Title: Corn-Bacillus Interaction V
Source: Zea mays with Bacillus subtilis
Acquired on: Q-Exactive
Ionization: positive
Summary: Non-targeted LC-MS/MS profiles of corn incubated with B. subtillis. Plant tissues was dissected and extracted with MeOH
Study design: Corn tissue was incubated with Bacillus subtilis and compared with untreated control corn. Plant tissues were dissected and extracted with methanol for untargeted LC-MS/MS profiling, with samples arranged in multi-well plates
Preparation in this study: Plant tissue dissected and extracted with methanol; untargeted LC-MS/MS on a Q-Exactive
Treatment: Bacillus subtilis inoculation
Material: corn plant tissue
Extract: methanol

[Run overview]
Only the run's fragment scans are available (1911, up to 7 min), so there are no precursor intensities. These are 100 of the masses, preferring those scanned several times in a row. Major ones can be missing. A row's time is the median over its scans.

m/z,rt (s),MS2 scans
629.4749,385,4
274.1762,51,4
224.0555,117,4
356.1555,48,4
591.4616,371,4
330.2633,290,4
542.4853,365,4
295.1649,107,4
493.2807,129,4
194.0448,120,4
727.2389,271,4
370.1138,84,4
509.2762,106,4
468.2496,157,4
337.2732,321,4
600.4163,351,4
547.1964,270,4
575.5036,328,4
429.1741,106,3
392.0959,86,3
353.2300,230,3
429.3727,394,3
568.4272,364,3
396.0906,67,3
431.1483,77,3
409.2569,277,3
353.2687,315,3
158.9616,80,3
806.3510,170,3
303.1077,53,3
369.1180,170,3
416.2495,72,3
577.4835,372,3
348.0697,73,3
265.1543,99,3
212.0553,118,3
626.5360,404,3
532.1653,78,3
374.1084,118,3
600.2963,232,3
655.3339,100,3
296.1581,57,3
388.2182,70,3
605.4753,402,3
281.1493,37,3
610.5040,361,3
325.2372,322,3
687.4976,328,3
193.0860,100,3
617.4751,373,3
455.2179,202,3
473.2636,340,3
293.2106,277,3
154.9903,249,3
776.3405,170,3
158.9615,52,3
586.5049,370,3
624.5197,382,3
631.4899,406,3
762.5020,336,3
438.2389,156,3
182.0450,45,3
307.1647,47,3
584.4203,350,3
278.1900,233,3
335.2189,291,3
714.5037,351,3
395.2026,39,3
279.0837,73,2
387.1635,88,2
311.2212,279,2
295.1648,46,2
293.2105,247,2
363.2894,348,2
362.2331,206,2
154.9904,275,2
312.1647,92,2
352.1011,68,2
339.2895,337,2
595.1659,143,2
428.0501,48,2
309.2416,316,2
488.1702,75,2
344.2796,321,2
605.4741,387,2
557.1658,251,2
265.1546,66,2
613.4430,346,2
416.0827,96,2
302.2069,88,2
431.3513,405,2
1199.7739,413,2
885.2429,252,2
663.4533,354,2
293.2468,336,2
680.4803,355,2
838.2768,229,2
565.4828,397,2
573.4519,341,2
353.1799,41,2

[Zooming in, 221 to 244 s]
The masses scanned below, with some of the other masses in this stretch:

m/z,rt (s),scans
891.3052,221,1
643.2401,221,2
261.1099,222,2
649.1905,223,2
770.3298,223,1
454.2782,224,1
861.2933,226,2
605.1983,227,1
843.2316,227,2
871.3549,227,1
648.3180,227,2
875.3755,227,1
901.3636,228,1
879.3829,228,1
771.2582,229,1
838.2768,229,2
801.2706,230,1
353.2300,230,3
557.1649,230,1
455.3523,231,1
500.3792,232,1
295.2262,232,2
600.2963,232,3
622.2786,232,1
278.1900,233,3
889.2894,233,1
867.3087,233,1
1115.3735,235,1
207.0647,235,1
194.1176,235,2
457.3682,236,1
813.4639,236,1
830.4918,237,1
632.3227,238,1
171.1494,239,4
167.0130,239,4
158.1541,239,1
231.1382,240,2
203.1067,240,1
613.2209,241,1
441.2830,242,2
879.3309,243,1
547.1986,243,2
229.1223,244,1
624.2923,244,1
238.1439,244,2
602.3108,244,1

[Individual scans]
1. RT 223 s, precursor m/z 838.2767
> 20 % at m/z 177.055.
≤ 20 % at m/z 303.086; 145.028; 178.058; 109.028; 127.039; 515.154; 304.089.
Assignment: [M+NH4]+ of C38H44O20: Smiglaside C (Not validated), COc1cc(C=CC(=O)OCC2OC(CO)(OC3OC(COC(C)=O)C(OC(C)=O)C(O)C3OC(C)=O)C(OC(=O)C=Cc3ccc(O)c(OC)c3)C2O)ccc1O, or an isomer much like it. Likely class: Carboxylic acids and derivatives.
Peak formulas, by exact mass:
515.154 C26H27O11+
303.086 C16H15O6+
177.055 C10H9O3+
145.028 C9H5O2+
127.039 C6H7O3+
109.028 C6H5O2+
Candidates for C38H44O20 [M+NH4]+, with the chance of each:
Smiglaside C (Not validated), COc1cc(C=CC(=O)OCC2OC(CO)(OC3OC(COC(C)=O)C(OC(C)=O)C(O)C3OC(C)=O)C(OC(=O)C=Cc3ccc(O)c(OC)c3)C2O)ccc1O, p=0.35
COc1cc(C=CC(=O)OCC2OC(COC(C)=O)(OC3OC(COC(C)=O)C(O)C(O)C3O)C(OC(=O)C=Cc3ccc(O)c(OC)c3)C2OC(C)=O)ccc1O, p=0.03
none of these, p=0.62

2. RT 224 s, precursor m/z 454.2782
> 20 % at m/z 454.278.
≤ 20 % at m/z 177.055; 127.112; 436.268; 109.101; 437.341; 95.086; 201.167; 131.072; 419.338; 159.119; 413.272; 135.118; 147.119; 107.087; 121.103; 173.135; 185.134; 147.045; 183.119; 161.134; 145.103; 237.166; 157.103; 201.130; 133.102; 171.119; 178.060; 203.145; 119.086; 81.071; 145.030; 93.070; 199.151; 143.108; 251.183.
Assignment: Losses from the precursor: H2O to 436.268. Fragments with one fitting formula: 143.108 C8H15O2+, 133.102 C10H13+, 119.086 C9H11+, 109.101 C8H13+, 107.087 C8H11+, 95.086 C7H11+, 93.070 C7H9+, 81.071 C6H9+.

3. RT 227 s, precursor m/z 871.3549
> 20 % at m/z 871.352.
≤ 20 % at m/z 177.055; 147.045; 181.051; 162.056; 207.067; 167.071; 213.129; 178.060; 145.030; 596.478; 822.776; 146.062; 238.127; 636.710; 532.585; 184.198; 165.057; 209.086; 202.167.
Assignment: Ion formula probably C47H52N4NaO11+. Another ion of the same compound would help confirm this.
Peak formulas, by exact mass:
871.352 C47H52N4NaO11+ (precursor)
213.129 C15H17O+
177.055 C10H9O3+
167.071 C9H11O3+
165.057 C12H7N+•

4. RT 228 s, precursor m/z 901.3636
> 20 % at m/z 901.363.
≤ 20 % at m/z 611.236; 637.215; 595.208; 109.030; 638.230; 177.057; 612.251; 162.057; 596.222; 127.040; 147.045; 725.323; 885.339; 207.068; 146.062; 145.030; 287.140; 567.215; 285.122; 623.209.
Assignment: Likely formula C48H54N4O12 ([M+Na]+, ion C48H54N4NaO12+). Another ion of the same compound would help confirm this.
Peak formulas, by exact mass:
901.363 C48H54N4NaO12+ (precursor)
885.339 C48H52N3NaO12+•
177.057 C13H7N+•
147.045 C9H7O2+
127.040 C6H7O3+
109.030 C6H5O2+

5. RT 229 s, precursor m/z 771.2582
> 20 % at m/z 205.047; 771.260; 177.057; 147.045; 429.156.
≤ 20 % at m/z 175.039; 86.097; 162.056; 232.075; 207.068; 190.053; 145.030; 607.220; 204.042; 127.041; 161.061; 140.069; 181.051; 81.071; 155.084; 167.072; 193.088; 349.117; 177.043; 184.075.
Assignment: Fragments with one fitting formula: 86.097 C5H12N+, 81.071 C6H9+.

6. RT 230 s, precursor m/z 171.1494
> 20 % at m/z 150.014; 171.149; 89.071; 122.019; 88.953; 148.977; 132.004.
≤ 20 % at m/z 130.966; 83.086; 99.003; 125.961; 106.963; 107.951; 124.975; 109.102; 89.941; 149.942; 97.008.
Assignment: Ion formula probably C9H19N2O+. The call may need more than this one scan. Some main peaks are unassigned, so the spectrum may be mixed.

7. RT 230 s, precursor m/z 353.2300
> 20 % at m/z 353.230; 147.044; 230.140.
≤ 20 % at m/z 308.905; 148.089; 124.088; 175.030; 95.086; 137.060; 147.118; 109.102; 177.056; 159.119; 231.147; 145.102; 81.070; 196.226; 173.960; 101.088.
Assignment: Ion formula probably C20H33O5+. A better scan would help confirm this.
Peak formulas, by exact mass:
353.230 C20H33O5+ (precursor)
177.056 C10H9O3+
148.089 C10H12O+•
147.044 C9H7O2+
145.102 C11H13+
137.060 C8H9O2+
109.102 C8H13+
95.086 C7H11+
81.070 C6H9+

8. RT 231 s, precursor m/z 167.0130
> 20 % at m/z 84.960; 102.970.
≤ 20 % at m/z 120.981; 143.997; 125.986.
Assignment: Likely inorganic or metal-containing ion.

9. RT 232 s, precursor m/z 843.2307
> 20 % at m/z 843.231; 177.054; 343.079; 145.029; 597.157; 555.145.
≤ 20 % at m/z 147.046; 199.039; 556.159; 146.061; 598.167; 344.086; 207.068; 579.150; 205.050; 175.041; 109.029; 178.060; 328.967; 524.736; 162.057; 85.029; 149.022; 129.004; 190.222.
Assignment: Appears at about the same time as scan 1, and the two masses fit one molecule, C38H44O20, as [M+NH4]+ there and [M+Na]+ here. Without that clue: Tentatively COc1cc(C=CC(=O)OCC2OC(COC(C)=O)(OC3OC(COC(C)=O)C(O)C(O)C3OC(C)=O)C(OC(=O)C=Cc3ccc(O)c(OC)c3)C2O)ccc1O or a related isomer (C38H44O20, [M+Na]+). Likely class: Carboxylic acids and derivatives.
Peak formulas, by exact mass:
843.231 C38H44NaO20+ (precursor)
555.145 C26H28NaO12+
205.050 C11H9O4+
199.039 C12H7O3+
177.054 C10H9O3+
145.029 C9H5O2+
109.029 C6H5O2+
85.029 C4H5O2+

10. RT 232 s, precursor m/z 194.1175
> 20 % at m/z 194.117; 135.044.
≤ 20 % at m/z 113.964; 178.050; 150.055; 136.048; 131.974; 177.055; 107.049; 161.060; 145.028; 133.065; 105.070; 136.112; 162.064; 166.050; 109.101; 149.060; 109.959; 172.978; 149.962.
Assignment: Likely formula C11H15NO2 ([M+H]+, ion C11H16NO2+).
Peak formulas, by exact mass:
194.117 C11H16NO2+ (precursor)
150.055 C8H8NO2+ loss of C3H8
135.044 C8H7O2+ loss of C3H9N
133.065 C9H9O+ loss of C2H7NO
107.049 C7H7O+ loss of C4H9NO
105.070 C8H9+ loss of C3H7NO2

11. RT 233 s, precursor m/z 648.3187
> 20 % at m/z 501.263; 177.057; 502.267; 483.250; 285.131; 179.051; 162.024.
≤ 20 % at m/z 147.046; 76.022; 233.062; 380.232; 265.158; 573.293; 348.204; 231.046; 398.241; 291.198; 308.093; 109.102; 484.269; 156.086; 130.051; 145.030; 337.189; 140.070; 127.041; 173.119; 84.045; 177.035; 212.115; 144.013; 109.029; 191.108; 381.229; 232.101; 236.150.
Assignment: Fragments with one fitting formula: 130.051 C5H8NO3+, 109.102 C8H13+.

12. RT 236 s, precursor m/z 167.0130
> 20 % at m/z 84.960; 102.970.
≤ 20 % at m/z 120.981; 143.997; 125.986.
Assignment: Likely inorganic or metal-containing ion.

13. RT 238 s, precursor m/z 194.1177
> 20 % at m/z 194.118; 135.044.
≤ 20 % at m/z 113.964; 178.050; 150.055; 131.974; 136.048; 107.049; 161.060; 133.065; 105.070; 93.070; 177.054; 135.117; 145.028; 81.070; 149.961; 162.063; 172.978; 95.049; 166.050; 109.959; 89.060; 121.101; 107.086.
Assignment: Likely formula C11H15NO2 ([M+H]+, ion C11H16NO2+).
Peak formulas, by exact mass:
194.118 C11H16NO2+ (precursor)
150.055 C8H8NO2+ loss of C3H8
135.117 C10H15+ loss of CHNO2
135.044 C8H7O2+ loss of C3H9N
133.065 C9H9O+ loss of C2H7NO
107.049 C7H7O+ loss of C4H9NO
105.070 C8H9+ loss of C3H7NO2
93.070 C7H9+

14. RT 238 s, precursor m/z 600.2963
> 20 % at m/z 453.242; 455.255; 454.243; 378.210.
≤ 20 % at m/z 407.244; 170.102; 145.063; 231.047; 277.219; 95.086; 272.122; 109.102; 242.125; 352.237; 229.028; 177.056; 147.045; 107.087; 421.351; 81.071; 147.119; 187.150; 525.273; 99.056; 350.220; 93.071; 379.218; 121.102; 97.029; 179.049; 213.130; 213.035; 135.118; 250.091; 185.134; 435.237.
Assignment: Fragments with one fitting formula: 135.118 C10H15+, 121.102 C9H13+, 109.102 C8H13+, 107.087 C8H11+, 99.056 C4H7N2O+, 97.029 C5H5O2+, 95.086 C7H11+, 93.071 C7H9+, 81.071 C6H9+.

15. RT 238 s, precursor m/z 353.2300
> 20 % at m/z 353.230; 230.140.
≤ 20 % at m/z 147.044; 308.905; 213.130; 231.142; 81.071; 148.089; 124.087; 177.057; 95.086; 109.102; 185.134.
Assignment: Ion formula probably C18H34NaO5+. The call may need more than this one scan.

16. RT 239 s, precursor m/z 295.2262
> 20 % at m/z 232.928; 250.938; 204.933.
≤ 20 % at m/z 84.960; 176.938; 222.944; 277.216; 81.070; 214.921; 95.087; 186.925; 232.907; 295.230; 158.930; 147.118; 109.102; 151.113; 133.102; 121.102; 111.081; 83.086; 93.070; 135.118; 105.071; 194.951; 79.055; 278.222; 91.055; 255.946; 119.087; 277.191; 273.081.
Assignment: Ion formula probably C18H31O3+. Some main peaks are unassigned, so the spectrum may be mixed.

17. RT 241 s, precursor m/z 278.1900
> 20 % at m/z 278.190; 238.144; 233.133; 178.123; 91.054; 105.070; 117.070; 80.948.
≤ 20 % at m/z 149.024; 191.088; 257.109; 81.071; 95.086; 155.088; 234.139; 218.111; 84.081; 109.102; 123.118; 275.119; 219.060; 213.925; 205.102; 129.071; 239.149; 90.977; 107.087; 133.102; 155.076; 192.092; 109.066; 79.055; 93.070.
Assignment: Ion formula C20H24N+; adduct and structure open.

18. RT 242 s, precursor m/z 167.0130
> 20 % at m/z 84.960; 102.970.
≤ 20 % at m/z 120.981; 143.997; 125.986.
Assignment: Likely inorganic or metal-containing ion.

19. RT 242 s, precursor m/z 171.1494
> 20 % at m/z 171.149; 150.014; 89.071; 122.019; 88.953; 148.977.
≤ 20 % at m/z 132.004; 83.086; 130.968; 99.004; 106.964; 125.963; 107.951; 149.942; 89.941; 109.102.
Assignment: Ion formula probably C9H19N2O+. The call may need more than this one scan. Some main peaks are unassigned, so the spectrum may be mixed.

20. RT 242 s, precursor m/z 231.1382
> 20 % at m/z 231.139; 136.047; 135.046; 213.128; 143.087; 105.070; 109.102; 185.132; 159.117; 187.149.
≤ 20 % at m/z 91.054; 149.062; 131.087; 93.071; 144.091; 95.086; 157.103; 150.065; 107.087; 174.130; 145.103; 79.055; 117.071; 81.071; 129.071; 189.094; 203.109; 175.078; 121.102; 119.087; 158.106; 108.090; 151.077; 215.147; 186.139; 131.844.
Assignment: Ion formula C15H19O2+; adduct and structure open.

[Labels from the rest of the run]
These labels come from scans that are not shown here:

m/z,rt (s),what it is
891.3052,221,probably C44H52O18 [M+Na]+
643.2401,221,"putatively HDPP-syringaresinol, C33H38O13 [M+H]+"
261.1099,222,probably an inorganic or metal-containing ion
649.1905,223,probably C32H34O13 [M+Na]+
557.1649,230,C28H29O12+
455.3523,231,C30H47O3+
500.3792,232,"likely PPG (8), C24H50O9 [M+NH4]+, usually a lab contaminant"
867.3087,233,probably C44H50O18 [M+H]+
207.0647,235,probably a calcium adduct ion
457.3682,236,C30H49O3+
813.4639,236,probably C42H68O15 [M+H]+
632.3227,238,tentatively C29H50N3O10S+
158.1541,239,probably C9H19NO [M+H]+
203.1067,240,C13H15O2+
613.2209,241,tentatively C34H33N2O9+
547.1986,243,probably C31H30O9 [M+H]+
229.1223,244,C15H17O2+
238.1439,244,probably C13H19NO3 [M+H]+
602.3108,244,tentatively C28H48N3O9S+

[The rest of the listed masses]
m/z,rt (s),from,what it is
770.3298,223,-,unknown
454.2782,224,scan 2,unknown
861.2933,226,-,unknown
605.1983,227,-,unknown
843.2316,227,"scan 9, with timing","tentatively COc1cc(C=CC(=O)OCC2OC(COC(C)=O)(OC3OC(COC(C)=O)C(O)C(O)C3OC(C)=O)C(OC(=O)C=Cc3ccc(O)c(OC)c3)C2O)ccc1O or an isomer, C38H44O20 [M+Na]+, though it may just be [M+Na]+ of the molecule that gives 838.2768 (Smiglaside C (Not validated) or an isomer)"
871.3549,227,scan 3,tentatively C47H52N4NaO11+
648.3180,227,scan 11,unknown
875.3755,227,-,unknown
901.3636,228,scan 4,probably C48H54N4O12 [M+Na]+
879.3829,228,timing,probably [M+H]+ of the molecule that gives 901.3636 (C48H54N4O12)
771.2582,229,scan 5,unknown
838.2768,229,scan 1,"Smiglaside C (Not validated) or an isomer, C38H44O20 [M+NH4]+"
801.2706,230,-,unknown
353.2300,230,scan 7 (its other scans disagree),tentatively C20H33O5+
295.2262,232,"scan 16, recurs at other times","tentatively C18H31O3+ (the spectrum may be mixed) (perhaps background, or a peak's tail)"
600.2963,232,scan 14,unknown
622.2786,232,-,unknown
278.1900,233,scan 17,probably C20H24N+
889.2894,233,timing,probably [M+Na]+ of the molecule that gives 867.3087 (C44H50O18)
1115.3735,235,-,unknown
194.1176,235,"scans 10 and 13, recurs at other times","probably C11H15NO2 [M+H]+ (perhaps background, or a peak's tail)"
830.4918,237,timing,probably [M+NH4]+ of the molecule that gives 813.4639 (C42H68O15)
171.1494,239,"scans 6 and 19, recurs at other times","tentatively C9H19N2O+ (the spectrum may be mixed) (perhaps background, or a peak's tail)"
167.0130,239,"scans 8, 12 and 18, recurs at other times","probably an inorganic or metal-containing ion (perhaps background, or a peak's tail)"
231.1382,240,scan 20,probably C15H19O2+
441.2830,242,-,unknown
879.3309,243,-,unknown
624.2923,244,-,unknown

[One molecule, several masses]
- At 228 s, 2 masses probably come from one molecule, C48H54N4O12: 901.3636 [M+Na]+ and 879.3829 [M+H]+.
- At 233 s, 2 masses probably come from one molecule, C44H50O18: 867.3087 [M+H]+ and 889.2894 [M+Na]+.
- At 236 s, 2 masses probably come from one molecule, C42H68O15: 813.4639 [M+H]+ and 830.4918 [M+NH4]+.